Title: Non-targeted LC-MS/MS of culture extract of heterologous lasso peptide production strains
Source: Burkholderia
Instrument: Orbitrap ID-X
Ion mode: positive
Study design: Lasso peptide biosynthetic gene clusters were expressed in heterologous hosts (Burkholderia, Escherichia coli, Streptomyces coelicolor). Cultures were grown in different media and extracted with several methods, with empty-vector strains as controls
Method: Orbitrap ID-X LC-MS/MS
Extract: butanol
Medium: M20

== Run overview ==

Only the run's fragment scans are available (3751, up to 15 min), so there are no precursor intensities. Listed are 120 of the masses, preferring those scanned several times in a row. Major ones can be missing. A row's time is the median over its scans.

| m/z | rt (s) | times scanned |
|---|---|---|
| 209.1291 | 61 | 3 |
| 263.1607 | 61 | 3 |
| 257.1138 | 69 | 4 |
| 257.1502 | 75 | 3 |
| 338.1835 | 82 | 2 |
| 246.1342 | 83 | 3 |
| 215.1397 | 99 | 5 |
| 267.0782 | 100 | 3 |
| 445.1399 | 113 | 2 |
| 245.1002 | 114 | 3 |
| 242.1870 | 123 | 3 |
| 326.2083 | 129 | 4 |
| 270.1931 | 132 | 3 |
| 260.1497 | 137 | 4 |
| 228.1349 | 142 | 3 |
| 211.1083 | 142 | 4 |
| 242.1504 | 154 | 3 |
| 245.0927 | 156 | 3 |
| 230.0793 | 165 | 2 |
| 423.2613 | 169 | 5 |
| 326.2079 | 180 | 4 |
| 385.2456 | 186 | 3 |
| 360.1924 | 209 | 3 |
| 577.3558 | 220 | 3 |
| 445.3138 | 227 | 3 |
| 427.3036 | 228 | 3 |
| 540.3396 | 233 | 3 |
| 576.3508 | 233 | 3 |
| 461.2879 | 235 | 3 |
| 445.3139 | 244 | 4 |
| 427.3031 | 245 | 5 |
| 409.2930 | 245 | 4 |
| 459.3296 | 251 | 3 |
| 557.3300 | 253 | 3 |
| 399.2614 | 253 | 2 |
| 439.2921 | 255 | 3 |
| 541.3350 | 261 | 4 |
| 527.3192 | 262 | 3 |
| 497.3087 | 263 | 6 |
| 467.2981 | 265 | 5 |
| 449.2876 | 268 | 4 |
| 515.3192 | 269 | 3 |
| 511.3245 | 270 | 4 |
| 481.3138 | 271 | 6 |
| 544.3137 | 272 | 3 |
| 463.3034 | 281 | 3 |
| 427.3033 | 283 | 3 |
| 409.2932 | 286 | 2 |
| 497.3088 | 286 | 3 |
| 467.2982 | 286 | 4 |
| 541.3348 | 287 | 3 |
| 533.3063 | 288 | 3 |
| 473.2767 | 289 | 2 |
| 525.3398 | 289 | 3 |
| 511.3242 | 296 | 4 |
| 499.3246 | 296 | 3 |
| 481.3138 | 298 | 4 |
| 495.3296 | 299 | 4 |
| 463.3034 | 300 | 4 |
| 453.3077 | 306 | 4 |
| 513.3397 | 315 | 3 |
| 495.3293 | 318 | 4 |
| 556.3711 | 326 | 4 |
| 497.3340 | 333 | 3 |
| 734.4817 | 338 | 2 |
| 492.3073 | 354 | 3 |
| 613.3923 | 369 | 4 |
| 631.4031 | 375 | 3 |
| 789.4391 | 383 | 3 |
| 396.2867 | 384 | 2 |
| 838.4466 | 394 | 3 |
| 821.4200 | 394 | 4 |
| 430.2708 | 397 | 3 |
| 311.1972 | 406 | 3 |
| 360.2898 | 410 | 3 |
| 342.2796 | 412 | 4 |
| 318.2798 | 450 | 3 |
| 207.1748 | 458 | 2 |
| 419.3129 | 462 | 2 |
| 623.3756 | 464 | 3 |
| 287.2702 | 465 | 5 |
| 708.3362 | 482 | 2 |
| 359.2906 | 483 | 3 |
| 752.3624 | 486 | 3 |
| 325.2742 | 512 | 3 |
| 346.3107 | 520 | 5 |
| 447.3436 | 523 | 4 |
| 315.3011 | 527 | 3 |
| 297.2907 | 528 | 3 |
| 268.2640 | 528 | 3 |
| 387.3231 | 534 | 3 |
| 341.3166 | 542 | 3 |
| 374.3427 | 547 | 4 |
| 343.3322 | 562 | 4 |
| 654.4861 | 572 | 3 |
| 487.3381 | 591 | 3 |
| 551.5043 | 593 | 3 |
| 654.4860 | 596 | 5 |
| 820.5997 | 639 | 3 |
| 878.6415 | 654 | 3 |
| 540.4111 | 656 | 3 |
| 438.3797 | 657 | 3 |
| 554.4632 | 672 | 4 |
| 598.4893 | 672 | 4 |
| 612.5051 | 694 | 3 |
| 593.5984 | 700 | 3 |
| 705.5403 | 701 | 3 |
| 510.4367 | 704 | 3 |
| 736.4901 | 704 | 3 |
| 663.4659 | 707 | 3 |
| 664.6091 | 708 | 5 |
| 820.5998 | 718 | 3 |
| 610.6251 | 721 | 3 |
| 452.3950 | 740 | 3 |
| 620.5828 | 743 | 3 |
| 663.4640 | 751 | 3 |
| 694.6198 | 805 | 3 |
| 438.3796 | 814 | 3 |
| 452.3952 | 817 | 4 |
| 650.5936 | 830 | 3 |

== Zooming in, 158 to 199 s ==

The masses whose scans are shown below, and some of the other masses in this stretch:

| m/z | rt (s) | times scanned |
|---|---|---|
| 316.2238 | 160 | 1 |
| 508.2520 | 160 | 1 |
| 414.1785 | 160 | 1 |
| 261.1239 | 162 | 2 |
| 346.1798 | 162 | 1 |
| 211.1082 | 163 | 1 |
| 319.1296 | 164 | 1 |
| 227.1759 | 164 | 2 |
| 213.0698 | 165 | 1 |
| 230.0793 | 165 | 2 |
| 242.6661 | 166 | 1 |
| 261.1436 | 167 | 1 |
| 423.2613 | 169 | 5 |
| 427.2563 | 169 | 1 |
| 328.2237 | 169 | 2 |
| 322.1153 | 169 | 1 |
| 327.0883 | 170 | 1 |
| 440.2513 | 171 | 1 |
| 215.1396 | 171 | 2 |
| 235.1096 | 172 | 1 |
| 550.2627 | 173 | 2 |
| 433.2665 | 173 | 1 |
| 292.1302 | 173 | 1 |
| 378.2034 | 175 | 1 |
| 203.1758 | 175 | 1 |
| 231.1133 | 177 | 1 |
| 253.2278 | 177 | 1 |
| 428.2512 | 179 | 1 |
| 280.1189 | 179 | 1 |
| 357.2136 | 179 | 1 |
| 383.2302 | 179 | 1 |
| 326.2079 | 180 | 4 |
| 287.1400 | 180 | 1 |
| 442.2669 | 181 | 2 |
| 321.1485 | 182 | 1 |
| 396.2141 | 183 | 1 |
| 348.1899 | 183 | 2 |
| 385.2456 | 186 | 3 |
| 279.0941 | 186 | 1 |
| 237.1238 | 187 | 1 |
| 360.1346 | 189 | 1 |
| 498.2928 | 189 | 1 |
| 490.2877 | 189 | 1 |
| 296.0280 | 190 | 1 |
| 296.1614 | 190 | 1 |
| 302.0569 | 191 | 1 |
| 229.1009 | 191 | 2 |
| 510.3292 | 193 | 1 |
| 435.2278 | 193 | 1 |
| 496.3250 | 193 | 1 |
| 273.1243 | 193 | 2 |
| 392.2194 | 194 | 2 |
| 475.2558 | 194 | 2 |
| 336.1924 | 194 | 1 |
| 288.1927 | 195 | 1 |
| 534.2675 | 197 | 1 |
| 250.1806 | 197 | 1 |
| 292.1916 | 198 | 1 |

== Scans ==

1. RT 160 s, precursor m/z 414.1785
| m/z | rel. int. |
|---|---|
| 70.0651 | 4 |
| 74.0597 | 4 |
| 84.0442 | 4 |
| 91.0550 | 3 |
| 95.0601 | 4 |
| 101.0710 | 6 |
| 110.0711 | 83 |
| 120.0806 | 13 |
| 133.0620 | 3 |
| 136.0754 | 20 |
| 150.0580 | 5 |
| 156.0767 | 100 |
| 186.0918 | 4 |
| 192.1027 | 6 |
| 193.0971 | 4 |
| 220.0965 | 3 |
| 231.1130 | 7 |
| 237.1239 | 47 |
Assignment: Formula candidates: C20H24N5O5+ 0.22. Small ions: 156.0767 C6H10N3O2+, 120.0806 C8H10N+, 110.0711 C5H8N3+, 101.0710 C4H9N2O+. Commonly read as 110.0711 (histidine immonium), though other structures fit.

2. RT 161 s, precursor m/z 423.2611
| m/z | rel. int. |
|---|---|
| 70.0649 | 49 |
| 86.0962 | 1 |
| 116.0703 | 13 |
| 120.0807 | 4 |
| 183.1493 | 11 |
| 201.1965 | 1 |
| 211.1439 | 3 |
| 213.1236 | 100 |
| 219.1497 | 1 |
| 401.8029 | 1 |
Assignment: Peaks explained: 213.1236 C10H17N2O3+, 183.1493 C10H19N2O+, 116.0703 C5H10NO2+, 70.0649 C4H8N+. C21H35N4O5+; most likely C21H34N4O5 as [M+H]+. No structure assigned. (p = 0.97).
Candidates for C21H34N4O5 [M+H]+, with the chance of each: 7% CC(C)CC(NC(=O)C1CCCN1)C(=O)N1CCCC1C(=O)N1CCCC1C(=O)O (in silico); 6% CCC(C)C(NC(=O)C1CCCN1)C(=O)N1CCCC1C(=O)N1CCCC1C(=O)O (in silico); 87% other

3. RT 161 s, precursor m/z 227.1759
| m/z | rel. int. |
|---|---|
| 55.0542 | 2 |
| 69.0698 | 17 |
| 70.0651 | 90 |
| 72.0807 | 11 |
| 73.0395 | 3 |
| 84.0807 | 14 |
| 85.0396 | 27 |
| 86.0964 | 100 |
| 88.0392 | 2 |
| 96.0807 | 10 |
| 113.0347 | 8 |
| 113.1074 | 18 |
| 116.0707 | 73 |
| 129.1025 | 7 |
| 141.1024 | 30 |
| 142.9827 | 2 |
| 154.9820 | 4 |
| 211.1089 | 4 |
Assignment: Peaks explained: 141.1024 C7H13N2O+, 116.0707 C5H10NO2+, 113.1074 C6H13N2+, 86.0964 C5H12N+, 85.0396 C3H5N2O+, 70.0651 C4H8N+. Composition C12H23N2O2+; not identified further. (p = 0.99) Likely class: Carboxylic acids and derivatives.

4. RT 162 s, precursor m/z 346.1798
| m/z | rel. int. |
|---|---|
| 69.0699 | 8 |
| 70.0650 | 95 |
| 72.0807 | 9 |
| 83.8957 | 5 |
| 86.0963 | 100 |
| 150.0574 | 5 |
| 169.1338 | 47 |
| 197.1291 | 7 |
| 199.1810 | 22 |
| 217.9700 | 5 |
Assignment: Peaks explained: 199.1810 C11H23N2O+, 169.1338 C9H17N2O+, 86.0963 C5H12N+, 72.0807 C4H10N+, 70.0650 C4H8N+, 69.0699 C5H9+. Tentatively Pro-Val-Met, CSCCC(NC(=O)C(NC(=O)C1CCCN1)C(C)C)C(=O)O or a related isomer (C15H27N3O4S, [M+H]+). (p = 0.70)

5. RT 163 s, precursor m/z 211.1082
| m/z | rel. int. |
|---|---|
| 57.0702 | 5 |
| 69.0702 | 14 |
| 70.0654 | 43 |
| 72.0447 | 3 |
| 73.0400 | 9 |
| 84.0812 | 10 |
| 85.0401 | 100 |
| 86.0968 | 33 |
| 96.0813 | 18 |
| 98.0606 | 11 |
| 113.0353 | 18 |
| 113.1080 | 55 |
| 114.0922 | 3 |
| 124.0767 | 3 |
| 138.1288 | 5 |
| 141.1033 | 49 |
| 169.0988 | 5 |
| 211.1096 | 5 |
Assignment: Assigned ions: 141.1033 C7H13N2O+, 113.1080 C6H13N2+, 85.0401 C3H5N2O+, 70.0654 C4H8N+. Composition C10H15N2O3+; not identified further. (p = 0.99) Likely class: Carboxylic acids and derivatives.

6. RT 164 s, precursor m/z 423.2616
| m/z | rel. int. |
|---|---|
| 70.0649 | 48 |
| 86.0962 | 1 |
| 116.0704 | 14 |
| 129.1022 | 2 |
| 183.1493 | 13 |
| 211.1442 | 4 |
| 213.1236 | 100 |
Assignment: Assigned product ions: 213.1236 C10H17N2O3+, 70.0649 C4H8N+. C21H35N4O5+; most likely C21H34N4O5 as [M+H]+. No structure assigned. (p = 0.98).
Candidates for C21H34N4O5 [M+H]+, with the chance of each: 7% CC(C)CC(NC(=O)C1CCCN1)C(=O)N1CCCC1C(=O)N1CCCC1C(=O)O (in silico); 6% CCC(C)C(NC(=O)C1CCCN1)C(=O)N1CCCC1C(=O)N1CCCC1C(=O)O (in silico); 87% other

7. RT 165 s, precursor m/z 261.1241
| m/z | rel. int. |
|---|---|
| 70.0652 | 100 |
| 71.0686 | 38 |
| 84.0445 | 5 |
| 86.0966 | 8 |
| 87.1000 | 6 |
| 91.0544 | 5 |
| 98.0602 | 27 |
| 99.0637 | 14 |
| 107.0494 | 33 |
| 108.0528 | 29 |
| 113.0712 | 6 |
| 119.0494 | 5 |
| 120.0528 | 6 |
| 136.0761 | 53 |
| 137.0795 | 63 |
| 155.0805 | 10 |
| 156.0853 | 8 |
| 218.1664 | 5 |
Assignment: Fragment formulas: 136.0761 C8H10NO+, 107.0494 C7H7O+, 70.0652 C4H8N+. [M+H]+ of C14H16N2O3: cyclo(tyrosyl-prolyl), O=C1NC(Cc2ccc(O)cc2)C(=O)N2CCCC12, or an isomer much like it. (p = 1.00). Likely class: Carboxylic acids and derivatives.
Candidates for C14H16N2O3 [M+H]+, with the chance of each: 40% cyclo(tyrosyl-prolyl), O=C1NC(Cc2ccc(O)cc2)C(=O)N2CCCC12; 4% O=C1NC2CCCN(C2=O)C1Cc1ccc(O)cc1; 56% other

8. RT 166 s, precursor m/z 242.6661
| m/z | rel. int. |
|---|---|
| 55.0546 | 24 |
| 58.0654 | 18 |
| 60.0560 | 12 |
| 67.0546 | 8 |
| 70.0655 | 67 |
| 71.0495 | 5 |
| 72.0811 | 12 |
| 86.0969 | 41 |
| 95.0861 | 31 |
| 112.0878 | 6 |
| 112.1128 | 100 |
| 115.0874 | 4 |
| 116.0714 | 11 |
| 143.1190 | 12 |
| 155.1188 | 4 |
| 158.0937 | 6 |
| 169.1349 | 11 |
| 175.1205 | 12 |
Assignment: No confident match or formula.

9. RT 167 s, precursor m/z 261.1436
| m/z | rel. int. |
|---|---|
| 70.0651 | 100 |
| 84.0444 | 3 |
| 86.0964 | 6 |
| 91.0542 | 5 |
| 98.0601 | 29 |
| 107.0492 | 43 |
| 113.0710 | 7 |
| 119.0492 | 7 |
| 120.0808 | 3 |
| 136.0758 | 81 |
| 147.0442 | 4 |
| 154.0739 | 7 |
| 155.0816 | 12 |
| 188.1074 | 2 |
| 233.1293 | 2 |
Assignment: Tentatively gamma-Glutamylleucine, CC(C)CC(NC(=O)CCC(N)C(=O)O)C(=O)O or a related isomer (C11H20N2O5, [M+H]+). A better scan would help confirm this. (p = 0.54).
Candidates for C11H20N2O5 [M+H]+, with the chance of each: 16% gamma-Glutamylleucine, CC(C)CC(NC(=O)CCC(N)C(=O)O)C(=O)O; 4% gamma-Glu-Ile, CCC(C)C(NC(=O)CCC(N)C(=O)O)C(=O)O; 80% other

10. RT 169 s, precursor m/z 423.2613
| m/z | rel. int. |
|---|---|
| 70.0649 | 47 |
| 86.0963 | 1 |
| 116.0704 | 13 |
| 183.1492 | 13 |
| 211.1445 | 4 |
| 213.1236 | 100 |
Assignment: Fragments: 213.1236 C10H17N2O3+, 183.1492 C10H19N2O+, 116.0704 C5H10NO2+, 70.0649 C4H8N+. C21H35N4O5+; most likely C21H34N4O5 as [M+H]+. No structure assigned. (p = 0.98).
Candidates for C21H34N4O5 [M+H]+, with the chance of each: 7% CC(C)CC(NC(=O)C1CCCN1)C(=O)N1CCCC1C(=O)N1CCCC1C(=O)O (in silico); 6% CCC(C)C(NC(=O)C1CCCN1)C(=O)N1CCCC1C(=O)N1CCCC1C(=O)O (in silico); 87% other

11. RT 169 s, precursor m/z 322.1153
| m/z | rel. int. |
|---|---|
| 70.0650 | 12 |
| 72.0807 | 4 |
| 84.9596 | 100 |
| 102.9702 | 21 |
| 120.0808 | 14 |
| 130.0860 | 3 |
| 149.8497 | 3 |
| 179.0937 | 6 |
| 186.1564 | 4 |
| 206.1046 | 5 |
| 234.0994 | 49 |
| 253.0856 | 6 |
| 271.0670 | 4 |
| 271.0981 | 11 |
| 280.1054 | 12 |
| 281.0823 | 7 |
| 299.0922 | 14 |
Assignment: Losses from the precursor: C2H2O to 280.1054. Small ions: 120.0808 C8H10N+, 70.0650 C4H8N+.

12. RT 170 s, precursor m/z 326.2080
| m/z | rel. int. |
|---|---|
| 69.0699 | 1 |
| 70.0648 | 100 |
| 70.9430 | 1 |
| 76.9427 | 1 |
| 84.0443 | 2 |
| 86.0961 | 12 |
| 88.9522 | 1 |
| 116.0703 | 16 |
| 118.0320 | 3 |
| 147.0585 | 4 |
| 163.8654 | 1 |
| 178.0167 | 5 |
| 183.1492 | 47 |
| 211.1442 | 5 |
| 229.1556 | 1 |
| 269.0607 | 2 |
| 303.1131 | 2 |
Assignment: Peaks explained: 183.1492 C10H19N2O+, 70.0648 C4H8N+. C16H28N3O4+; most likely C16H27N3O4 as [M+H]+. No structure assigned. (p = 0.96).
Candidates for C16H27N3O4 [M+H]+, with the chance of each: 15% Pro-Ile-Pro, CCC(C)C(NC(=O)C1CCCN1)C(=O)N1CCCC1C(=O)O; 8% Ile-Pro-Pro, CCC(C)C(N)C(=O)N1CCCC1C(=O)N1CCCC1C(=O)O; 7% Pro-Leu-Pro, CC(C)CC(NC(=O)C1CCCN1)C(=O)N1CCCC1C(=O)O; 70% other

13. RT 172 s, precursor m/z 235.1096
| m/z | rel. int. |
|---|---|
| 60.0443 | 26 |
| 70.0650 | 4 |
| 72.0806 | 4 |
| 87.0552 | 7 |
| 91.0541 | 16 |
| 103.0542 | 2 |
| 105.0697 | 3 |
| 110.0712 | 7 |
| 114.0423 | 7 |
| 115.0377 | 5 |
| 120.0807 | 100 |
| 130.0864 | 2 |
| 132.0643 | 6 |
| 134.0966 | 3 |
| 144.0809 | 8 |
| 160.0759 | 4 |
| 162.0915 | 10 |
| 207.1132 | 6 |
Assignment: Assigned ions: 162.0915 C10H12NO+, 144.0809 C10H10N+, 120.0807 C8H10N+, 91.0541 C7H7+, 87.0552 C3H7N2O+, 60.0443 C2H6NO+. Tentatively CYCLO(-PHE-SER), O=C1NC(Cc2ccccc2)C(=O)NC1CO or a related isomer (C12H14N2O3, [M+H]+). (p = 0.51)

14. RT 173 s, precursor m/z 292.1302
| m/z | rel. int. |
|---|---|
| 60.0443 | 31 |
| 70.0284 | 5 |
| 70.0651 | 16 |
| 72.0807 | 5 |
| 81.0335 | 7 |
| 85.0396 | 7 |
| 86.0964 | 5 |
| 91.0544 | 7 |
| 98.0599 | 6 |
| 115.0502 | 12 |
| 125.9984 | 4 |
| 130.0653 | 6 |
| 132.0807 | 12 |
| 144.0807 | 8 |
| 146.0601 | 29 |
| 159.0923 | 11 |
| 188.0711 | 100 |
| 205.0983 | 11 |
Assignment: Assigned product ions: 188.0711 C11H10NO2+, 60.0443 C2H6NO+. [M+H]+ of C14H17N3O4; probably NC(CO)C(=O)NC(Cc1c[nH]c2ccccc12)C(=O)O or a near isomer. (p = 0.72) Likely class: Carboxylic acids and derivatives.

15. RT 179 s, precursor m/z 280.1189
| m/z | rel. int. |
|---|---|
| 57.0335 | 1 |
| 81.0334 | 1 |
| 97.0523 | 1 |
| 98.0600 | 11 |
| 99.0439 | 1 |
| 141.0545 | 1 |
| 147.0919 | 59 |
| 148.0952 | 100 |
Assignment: Small ions: 147.0919 C9H11N2+, 98.0600 C5H8NO+.

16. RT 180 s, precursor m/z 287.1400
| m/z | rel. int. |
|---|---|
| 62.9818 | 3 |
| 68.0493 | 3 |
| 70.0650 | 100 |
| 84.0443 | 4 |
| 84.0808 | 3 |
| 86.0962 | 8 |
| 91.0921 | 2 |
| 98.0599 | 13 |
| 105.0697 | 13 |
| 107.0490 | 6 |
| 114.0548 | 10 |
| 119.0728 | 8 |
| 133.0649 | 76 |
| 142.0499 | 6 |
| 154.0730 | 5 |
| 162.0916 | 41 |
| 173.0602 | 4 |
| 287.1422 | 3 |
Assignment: C16H19N2O3+; most likely C16H18N2O3 as [M+H]+. No structure assigned. (p = 0.75)

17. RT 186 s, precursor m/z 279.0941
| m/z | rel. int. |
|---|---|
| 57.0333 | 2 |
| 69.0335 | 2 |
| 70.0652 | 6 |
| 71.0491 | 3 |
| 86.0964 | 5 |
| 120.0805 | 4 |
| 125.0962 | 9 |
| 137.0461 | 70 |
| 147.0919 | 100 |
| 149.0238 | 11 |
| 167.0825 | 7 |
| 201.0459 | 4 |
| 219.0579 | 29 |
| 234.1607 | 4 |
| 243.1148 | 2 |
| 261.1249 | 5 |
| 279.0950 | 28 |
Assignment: Tentative composition C18H16OP+.

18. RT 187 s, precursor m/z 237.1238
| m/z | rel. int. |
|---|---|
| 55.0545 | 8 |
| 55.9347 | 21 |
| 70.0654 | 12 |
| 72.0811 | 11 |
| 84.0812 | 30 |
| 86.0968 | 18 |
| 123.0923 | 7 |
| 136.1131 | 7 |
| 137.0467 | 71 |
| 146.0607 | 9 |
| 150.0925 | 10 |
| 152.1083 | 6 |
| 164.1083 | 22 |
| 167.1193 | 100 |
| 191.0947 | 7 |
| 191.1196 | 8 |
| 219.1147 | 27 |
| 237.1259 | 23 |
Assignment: Fragments: 86.0968 C5H12N+, 84.0812 C5H10N+, 70.0654 C4H8N+. Tentative composition C12H17N2O3+.

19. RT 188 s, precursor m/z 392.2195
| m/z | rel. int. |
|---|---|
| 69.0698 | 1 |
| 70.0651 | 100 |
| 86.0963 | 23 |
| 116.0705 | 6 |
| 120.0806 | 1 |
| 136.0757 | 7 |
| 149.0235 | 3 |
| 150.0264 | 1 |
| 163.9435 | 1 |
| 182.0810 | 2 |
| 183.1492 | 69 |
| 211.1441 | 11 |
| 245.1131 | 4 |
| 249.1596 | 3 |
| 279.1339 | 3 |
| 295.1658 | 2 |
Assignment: C20H30N3O5+; most likely C20H29N3O5 as [M+H]+. No structure assigned. (p = 0.99).
Candidates for C20H29N3O5 [M+H]+, with the chance of each: 25% Pro-Ile-Tyr, CCC(C)C(NC(=O)C1CCCN1)C(=O)NC(Cc1ccc(O)cc1)C(=O)O; 6% Pro-Leu-Tyr, CC(C)CC(NC(=O)C1CCCN1)C(=O)NC(Cc1ccc(O)cc1)C(=O)O; 69% other

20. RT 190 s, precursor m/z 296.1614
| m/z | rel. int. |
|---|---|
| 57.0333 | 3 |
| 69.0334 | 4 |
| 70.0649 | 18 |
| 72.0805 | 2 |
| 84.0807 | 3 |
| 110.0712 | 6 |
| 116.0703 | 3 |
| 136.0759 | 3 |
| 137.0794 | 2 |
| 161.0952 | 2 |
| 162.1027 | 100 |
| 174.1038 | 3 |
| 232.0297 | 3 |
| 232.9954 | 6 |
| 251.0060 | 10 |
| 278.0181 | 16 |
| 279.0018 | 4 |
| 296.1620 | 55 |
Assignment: Formula candidates: C14H22N3O4+ 0.11. Small ions: 162.1027 C9H12N3+, 110.0712 C5H8N3+, 70.0649 C4H8N+. Commonly read as 70.0649 (proline immonium), though other structures fit.

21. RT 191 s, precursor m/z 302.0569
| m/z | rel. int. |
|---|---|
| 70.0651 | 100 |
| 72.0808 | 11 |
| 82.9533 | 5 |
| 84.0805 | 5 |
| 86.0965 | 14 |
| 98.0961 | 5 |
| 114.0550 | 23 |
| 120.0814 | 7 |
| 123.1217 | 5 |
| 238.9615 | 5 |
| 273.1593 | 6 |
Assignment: Small ions: 120.0814 C8H10N+, 98.0961 C6H12N+, 86.0965 C5H12N+, 72.0808 C4H10N+, 70.0651 C4H8N+. Commonly read as 70.0651 (proline immonium), though other structures fit.

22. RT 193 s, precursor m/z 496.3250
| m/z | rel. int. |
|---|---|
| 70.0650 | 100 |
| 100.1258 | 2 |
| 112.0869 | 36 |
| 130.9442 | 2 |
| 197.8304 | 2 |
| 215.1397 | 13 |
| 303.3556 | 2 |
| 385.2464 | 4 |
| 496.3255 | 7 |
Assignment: Tentative composition C23H42N7O5+. Another ion of the same compound would help confirm this. (p = 0.59)

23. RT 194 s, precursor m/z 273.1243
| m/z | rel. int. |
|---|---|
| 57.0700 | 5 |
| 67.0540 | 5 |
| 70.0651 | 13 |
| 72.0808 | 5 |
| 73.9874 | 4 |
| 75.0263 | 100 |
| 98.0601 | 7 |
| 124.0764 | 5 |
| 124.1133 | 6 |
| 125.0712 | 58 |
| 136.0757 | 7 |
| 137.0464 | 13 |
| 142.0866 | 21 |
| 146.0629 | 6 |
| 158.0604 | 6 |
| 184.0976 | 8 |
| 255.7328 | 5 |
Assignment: Tentative composition C15H17N2O3+. A better scan would help confirm this. (p = 0.71).
Candidates for C15H16N2O3 [M+H]+, with the chance of each: 12% OCC(O)C(O)Cc1nccc2c1[nH]c1ccccc12 (in silico); 3% 4-(9H-Pyrido[3,4-b]indol-1-yl)-1,2,4-butanetriol, OCC(O)CC(O)c1nccc2c1[nH]c1ccccc12; 85% other

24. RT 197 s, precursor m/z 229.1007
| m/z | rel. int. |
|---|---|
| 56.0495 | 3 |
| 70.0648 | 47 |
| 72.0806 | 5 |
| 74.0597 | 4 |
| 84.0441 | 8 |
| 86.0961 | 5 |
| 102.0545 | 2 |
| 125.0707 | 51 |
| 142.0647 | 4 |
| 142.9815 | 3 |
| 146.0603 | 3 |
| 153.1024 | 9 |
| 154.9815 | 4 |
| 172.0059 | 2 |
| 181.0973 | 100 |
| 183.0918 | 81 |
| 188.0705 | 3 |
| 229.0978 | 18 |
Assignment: Losses from the precursor: CH4S to 181.0973. Small ions: 153.1024 C8H13N2O+, 86.0961 C5H12N+, 84.0441 C4H6NO+, 72.0806 C4H10N+, 70.0648 C4H8N+. Commonly read as 70.0648 (proline immonium), though other structures fit.

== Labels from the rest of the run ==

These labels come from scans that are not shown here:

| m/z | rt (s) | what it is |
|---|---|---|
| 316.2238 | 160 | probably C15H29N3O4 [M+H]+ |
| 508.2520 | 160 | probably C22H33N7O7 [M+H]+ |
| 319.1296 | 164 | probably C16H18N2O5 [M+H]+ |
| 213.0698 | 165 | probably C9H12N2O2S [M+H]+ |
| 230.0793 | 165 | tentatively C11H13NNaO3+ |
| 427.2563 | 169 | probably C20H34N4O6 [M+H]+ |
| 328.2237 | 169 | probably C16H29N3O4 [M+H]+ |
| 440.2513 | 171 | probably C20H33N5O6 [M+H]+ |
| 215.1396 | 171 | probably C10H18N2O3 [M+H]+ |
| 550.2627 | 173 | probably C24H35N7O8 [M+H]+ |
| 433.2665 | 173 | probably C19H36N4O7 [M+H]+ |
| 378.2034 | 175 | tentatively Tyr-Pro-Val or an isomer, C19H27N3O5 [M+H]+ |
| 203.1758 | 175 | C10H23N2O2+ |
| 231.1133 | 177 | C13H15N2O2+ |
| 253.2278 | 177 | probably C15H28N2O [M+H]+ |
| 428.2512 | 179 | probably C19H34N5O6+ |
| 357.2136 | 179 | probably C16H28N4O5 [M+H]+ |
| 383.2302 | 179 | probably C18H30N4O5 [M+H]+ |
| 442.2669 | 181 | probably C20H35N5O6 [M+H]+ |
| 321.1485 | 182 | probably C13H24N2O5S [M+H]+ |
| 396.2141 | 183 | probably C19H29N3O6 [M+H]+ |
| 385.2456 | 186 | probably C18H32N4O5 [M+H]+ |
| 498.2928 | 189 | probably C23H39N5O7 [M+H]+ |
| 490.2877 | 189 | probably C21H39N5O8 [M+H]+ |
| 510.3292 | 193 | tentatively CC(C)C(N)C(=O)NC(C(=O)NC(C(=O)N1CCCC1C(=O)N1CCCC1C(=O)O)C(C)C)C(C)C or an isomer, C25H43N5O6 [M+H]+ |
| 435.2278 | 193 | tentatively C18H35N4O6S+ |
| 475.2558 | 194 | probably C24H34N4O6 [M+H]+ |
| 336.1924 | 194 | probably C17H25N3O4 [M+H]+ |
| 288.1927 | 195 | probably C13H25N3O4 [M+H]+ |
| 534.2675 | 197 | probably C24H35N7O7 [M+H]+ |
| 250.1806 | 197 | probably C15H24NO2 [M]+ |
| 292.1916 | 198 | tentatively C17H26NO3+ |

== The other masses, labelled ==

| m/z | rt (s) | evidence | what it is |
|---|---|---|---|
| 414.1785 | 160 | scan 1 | unknown |
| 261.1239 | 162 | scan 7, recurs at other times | cyclo(tyrosyl-prolyl) or an isomer, C14H16N2O3 [M+H]+ (perhaps background, or a peak's tail) |
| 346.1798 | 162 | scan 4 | tentatively Pro-Val-Met or an isomer, C15H27N3O4S [M+H]+ |
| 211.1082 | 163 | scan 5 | C10H15N2O3+ |
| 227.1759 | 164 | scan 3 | C12H23N2O2+ |
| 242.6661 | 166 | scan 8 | unknown |
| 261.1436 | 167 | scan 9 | tentatively gamma-Glutamylleucine or an isomer, C11H20N2O5 [M+H]+ |
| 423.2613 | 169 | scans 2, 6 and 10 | probably C21H34N4O5 [M+H]+ |
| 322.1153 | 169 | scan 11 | unknown |
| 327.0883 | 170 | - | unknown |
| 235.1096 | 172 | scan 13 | tentatively CYCLO(-PHE-SER) or an isomer, C12H14N2O3 [M+H]+ |
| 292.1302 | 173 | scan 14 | likely NC(CO)C(=O)NC(Cc1c[nH]c2ccccc12)C(=O)O or an isomer, C14H17N3O4 [M+H]+ |
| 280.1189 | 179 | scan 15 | unknown |
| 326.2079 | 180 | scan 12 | probably C16H27N3O4 [M+H]+ |
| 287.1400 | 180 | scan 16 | probably C16H18N2O3 [M+H]+ |
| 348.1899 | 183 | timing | probably [M+Na]+ of the molecule that gives 326.2079 (C16H27N3O4) |
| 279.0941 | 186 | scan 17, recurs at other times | tentatively C18H16OP+ (perhaps background, or a peak's tail) |
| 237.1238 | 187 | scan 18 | tentatively C12H17N2O3+ |
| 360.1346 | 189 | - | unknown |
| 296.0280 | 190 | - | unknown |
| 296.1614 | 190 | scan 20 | unknown |
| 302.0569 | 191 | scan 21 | unknown |
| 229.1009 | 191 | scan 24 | unknown |
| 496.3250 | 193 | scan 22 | tentatively C23H42N7O5+ |
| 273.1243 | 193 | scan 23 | tentatively C15H17N2O3+ |
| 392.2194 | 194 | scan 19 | probably C20H29N3O5 [M+H]+ |

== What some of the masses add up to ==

- At 180 s, 2 masses probably come from one molecule, C16H27N3O4: 326.2079 [M+H]+ and 348.1899 [M+Na]+.